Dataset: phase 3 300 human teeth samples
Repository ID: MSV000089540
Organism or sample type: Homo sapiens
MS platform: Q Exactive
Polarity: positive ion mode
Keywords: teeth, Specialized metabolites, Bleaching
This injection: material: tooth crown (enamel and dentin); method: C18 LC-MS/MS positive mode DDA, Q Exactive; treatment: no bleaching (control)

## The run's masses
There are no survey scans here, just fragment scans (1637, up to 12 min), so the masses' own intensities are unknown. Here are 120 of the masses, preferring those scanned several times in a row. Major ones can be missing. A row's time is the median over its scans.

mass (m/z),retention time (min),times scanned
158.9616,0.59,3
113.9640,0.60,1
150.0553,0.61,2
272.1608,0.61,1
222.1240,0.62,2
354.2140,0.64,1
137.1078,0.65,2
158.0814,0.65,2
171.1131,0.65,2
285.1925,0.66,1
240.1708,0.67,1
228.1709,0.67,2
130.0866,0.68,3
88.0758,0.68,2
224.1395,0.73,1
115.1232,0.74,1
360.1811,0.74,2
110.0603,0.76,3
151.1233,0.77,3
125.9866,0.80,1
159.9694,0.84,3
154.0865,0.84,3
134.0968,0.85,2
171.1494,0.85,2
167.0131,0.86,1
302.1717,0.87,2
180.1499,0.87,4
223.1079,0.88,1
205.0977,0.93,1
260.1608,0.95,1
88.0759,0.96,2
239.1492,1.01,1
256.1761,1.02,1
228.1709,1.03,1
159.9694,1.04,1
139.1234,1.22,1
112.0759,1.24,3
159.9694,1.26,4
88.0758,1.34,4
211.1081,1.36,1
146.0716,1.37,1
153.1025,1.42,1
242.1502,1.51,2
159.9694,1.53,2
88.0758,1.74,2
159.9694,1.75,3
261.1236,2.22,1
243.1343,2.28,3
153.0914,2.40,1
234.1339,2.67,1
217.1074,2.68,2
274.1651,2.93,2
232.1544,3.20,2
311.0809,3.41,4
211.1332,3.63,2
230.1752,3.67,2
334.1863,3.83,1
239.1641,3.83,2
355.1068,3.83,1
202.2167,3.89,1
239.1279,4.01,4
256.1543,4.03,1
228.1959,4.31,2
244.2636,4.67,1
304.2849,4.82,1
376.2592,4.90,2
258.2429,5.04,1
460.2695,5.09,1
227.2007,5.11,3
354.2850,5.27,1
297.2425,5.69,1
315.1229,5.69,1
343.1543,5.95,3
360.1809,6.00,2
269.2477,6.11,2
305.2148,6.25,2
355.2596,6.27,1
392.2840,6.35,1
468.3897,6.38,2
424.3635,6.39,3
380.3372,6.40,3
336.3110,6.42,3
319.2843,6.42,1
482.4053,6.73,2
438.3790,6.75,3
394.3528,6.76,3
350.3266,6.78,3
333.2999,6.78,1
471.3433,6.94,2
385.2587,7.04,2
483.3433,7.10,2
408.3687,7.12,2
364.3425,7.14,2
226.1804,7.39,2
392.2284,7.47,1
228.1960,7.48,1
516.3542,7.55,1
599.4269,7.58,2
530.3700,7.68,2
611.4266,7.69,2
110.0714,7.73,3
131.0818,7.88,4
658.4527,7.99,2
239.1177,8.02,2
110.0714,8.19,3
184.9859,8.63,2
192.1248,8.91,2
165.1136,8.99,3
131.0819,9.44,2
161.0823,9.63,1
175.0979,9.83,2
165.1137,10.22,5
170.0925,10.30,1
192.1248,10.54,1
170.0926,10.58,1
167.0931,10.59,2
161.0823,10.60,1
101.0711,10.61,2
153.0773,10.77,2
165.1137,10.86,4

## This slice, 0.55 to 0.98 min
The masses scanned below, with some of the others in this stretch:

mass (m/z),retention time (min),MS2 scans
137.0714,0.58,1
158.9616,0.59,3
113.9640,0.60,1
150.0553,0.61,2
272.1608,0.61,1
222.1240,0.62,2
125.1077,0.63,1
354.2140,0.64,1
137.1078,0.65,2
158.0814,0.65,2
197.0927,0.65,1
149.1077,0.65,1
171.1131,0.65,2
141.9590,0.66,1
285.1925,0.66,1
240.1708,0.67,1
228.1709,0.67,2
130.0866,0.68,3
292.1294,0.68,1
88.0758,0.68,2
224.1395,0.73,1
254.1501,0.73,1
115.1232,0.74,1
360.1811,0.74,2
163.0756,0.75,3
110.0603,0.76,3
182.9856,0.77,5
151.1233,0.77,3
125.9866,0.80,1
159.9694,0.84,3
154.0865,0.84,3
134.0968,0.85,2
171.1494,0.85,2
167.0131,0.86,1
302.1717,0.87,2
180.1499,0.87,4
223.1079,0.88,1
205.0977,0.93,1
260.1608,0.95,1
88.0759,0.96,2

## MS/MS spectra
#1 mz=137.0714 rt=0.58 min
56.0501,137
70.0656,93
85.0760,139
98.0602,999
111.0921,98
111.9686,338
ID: Tentative composition C7H9N2O+. (p = 0.81).
Fragment ions: 56.0501 = C3H6N+; 70.0656 = C4H8N+; 98.0602 = C5H8NO+

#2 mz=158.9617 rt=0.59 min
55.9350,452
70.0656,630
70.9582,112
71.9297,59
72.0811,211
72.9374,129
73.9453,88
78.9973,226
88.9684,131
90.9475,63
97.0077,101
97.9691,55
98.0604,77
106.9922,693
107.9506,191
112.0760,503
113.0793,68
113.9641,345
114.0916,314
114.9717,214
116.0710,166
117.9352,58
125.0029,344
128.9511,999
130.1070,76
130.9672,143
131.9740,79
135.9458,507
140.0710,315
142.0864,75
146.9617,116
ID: Reads as salt cluster ion. (p = 0.80)

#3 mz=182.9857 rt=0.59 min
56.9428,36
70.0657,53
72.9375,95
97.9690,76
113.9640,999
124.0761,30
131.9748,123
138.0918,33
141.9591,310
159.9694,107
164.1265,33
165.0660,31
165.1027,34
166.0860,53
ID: Reads as inorganic or metal-containing ion. (p = 0.80)

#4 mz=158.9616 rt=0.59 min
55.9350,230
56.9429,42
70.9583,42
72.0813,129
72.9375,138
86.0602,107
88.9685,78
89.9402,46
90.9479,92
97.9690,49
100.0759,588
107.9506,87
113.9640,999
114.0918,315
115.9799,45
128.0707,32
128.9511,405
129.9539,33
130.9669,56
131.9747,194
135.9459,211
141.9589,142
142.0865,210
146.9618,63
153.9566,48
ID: Reads as salt cluster ion. (p = 0.65)

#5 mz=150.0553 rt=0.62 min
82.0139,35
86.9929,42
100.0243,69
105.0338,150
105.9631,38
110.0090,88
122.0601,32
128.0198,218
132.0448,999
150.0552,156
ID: Tentative composition C8H8NO2+. A better scan would help confirm this. (p = 0.87).
Fragment ions: 105.0338 = C7H5O+; 132.0448 = C8H6NO+; 150.0552 = C8H8NO2+ precursor

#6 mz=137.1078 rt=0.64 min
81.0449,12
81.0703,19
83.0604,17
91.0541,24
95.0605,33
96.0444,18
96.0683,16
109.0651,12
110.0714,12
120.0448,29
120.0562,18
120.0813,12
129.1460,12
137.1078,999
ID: Ion C8H13N2+, likely [M+H]+ of C8H12N2; structure open. (p = 0.70).
Fragment ions: 81.0449 = C4H5N2+; 81.0703 = C6H9+; 83.0604 = C4H7N2+; 91.0541 = C7H7+; 95.0605 = C5H7N2+; 120.0813 = C8H10N+; 137.1078 = C8H13N2+ precursor

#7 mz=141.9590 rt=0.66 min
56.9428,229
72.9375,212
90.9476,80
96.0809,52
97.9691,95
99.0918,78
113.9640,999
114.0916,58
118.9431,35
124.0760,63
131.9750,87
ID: Probably not a sample metabolite as such: iron adduct ion, FeC3H4NO2+. (p = 0.97)

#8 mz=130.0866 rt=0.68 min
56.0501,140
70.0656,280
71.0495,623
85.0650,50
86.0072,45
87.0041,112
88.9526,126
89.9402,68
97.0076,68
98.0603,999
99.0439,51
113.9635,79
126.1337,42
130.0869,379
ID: Ion C6H12NO2+, likely [M+H]+ of C6H11NO2; structure open. (p = 0.76).
Fragment ions: 56.0501 = C3H6N+; 70.0656 = C4H8N+; 71.0495 = C4H7O+; 85.0650 = C5H9O+; 98.0603 = C5H8NO+; 99.0439 = C5H7O2+; 130.0869 = C6H12NO2+ precursor

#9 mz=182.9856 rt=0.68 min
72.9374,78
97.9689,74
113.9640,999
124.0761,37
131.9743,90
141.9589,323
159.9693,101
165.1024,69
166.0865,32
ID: Reads as inorganic or metal-containing ion. (p = 0.80)

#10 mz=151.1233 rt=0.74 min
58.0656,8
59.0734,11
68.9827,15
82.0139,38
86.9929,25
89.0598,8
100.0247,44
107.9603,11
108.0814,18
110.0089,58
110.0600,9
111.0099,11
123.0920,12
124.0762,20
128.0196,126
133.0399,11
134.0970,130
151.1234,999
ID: The ion is C9H15N2+. A better scan would help confirm this.

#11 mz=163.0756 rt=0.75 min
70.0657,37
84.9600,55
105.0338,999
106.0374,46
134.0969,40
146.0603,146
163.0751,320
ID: The ion is C10H11O2+. A better scan would help confirm this. (p = 0.98).
Chance of each structure for C10H10O2 [M+H]+: Benzoylacetone, CC(=O)CC(=O)c1ccccc1 0.24; Allyl benzoate, C=CCOC(=O)c1ccccc1 0.06; something else 0.70
Fragment ions: 105.0338 = C7H5O+; 163.0751 = C10H11O2+ precursor

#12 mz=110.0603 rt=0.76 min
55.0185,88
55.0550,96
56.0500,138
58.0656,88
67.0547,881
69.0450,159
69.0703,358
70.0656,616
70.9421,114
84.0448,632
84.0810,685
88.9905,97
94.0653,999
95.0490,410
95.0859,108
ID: The ion is C6H8NO+.

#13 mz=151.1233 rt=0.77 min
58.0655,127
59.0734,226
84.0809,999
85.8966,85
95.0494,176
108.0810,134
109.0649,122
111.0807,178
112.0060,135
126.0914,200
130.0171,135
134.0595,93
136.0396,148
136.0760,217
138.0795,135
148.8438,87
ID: Ion C9H15N2+, likely [M+H]+ of C9H14N2; structure open. A better scan would help confirm this. (p = 0.79).
Chance of each structure for C9H14N2 [M+H]+: C=CCN(C)CC1(C#N)CC1 0.12; 3-methyl-N-pyrrol-1-ylbutan-2-imine, CC(=Nn1cccc1)C(C)C 0.03; something else 0.85
Fragment ions: 58.0655 = C3H8N+; 84.0809 = C5H10N+; 108.0810 = C7H10N+

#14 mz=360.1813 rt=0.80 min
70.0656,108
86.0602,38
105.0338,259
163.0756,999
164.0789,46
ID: [M+NH4]+ of C20H22O5; best candidate, uncertain: Di(propylene glycol) dibenzoate, CC(COCC(C)OC(=O)c1ccccc1)OC(=O)c1ccccc1. (p = 0.62).
Chance of each structure for C20H22O5 [M+NH4]+: Di(propylene glycol) dibenzoate, CC(COCC(C)OC(=O)c1ccccc1)OC(=O)c1ccccc1 0.62; 2-(2-benzoyloxypropoxy)propyl benzoate, CC(COC(=O)c1ccccc1)OCC(C)OC(=O)c1ccccc1 0.14; 2-(1-benzoyloxypropan-2-yloxy)propyl benzoate, CC(COC(=O)c1ccccc1)OC(C)COC(=O)c1ccccc1 0.06; 3-(3-benzoyloxypropoxy)propyl benzoate, O=C(OCCCOCCCOC(=O)c1ccccc1)c1ccccc1 0.04; something else 0.14
Fragment ions: 105.0338 = C7H5O+; 163.0756 = C10H11O2+

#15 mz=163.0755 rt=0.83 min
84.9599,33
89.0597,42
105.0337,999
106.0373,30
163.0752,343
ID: Ion C10H11O2+, likely [M+H]+ of C10H10O2; structure open. A better scan would help confirm this. (p = 0.85).
Chance of each structure for C10H10O2 [M+H]+: Allyl benzoate, C=CCOC(=O)c1ccccc1 0.22; Benzoylacetone, CC(=O)CC(=O)c1ccccc1 0.06; 1-(7-methoxycyclohepta-1,3,4,6-tetraen-1-yl)ethanone, COC1=CC=C=CC=C1C(C)=O 0.04; something else 0.68
Fragment ions: 105.0337 = C7H5O+; 163.0752 = C10H11O2+ precursor

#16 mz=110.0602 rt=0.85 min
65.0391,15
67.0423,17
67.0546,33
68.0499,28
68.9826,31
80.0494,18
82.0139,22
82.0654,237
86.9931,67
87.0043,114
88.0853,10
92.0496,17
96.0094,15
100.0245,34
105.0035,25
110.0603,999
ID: The ion is C6H8NO+. A better scan would help confirm this. (p = 0.98).
Fragment ions: 65.0391 = C5H5+; 67.0546 = C5H7+; 68.0499 = C4H6N+; 80.0494 = C5H6N+; 82.0654 = C5H8N+; 92.0496 = C6H6N+; 110.0603 = C6H8NO+ precursor

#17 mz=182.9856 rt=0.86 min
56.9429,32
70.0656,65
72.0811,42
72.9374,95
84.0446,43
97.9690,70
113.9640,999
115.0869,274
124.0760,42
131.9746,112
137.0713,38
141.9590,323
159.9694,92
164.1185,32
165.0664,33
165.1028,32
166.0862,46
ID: Reads as inorganic or metal-containing ion. (p = 0.80)

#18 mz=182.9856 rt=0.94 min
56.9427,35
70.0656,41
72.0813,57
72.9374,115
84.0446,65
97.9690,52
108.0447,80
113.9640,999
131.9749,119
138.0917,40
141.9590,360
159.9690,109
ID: Reads as inorganic or metal-containing ion. (p = 0.80)

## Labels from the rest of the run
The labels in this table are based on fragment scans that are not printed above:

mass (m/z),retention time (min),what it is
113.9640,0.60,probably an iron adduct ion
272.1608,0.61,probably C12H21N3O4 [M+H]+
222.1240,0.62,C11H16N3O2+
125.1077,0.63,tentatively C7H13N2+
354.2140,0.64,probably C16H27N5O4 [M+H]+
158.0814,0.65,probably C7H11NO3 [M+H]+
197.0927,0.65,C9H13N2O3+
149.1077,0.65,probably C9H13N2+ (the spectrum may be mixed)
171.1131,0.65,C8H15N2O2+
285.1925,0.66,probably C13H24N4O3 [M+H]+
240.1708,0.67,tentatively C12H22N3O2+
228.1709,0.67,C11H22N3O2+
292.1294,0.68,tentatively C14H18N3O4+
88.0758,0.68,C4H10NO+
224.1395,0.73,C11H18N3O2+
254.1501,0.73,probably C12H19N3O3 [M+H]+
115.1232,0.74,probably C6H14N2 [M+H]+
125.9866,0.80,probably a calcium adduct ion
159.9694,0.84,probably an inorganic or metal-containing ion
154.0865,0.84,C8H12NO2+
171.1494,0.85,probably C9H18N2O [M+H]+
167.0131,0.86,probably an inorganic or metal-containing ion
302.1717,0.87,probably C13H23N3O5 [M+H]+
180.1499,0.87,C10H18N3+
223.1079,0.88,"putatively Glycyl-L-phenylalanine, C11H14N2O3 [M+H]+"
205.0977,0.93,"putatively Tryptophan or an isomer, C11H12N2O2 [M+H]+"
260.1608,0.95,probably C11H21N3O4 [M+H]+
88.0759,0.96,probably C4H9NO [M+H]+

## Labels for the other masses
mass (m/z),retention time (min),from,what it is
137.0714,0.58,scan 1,tentatively C7H9N2O+
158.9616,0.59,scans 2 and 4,probably a salt cluster ion
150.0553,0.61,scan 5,tentatively C8H8NO2+
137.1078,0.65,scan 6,probably C8H12N2 [M+H]+
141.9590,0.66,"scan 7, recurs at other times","probably an iron adduct ion (perhaps background, or a peak's tail)"
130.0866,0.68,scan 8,probably C6H11NO2 [M+H]+
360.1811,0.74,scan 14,"tentatively Di(propylene glycol) dibenzoate, C20H22O5 [M+NH4]+, usually a lab contaminant"
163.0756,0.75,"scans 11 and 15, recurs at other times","probably C10H10O2 [M+H]+ (perhaps background, or a peak's tail)"
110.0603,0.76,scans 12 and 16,probably C6H8NO+
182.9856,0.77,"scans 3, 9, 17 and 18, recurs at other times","probably an inorganic or metal-containing ion (perhaps background, or a peak's tail)"
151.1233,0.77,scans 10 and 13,probably C9H14N2 [M+H]+
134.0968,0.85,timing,probably [M+H-NH3]+ of the molecule that gives 151.1233 (C9H14N2)

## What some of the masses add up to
- At 0.77 min, 2 masses probably come from one molecule, C9H14N2: 151.1233 [M+H]+ and 134.0968 [M+H-NH3]+.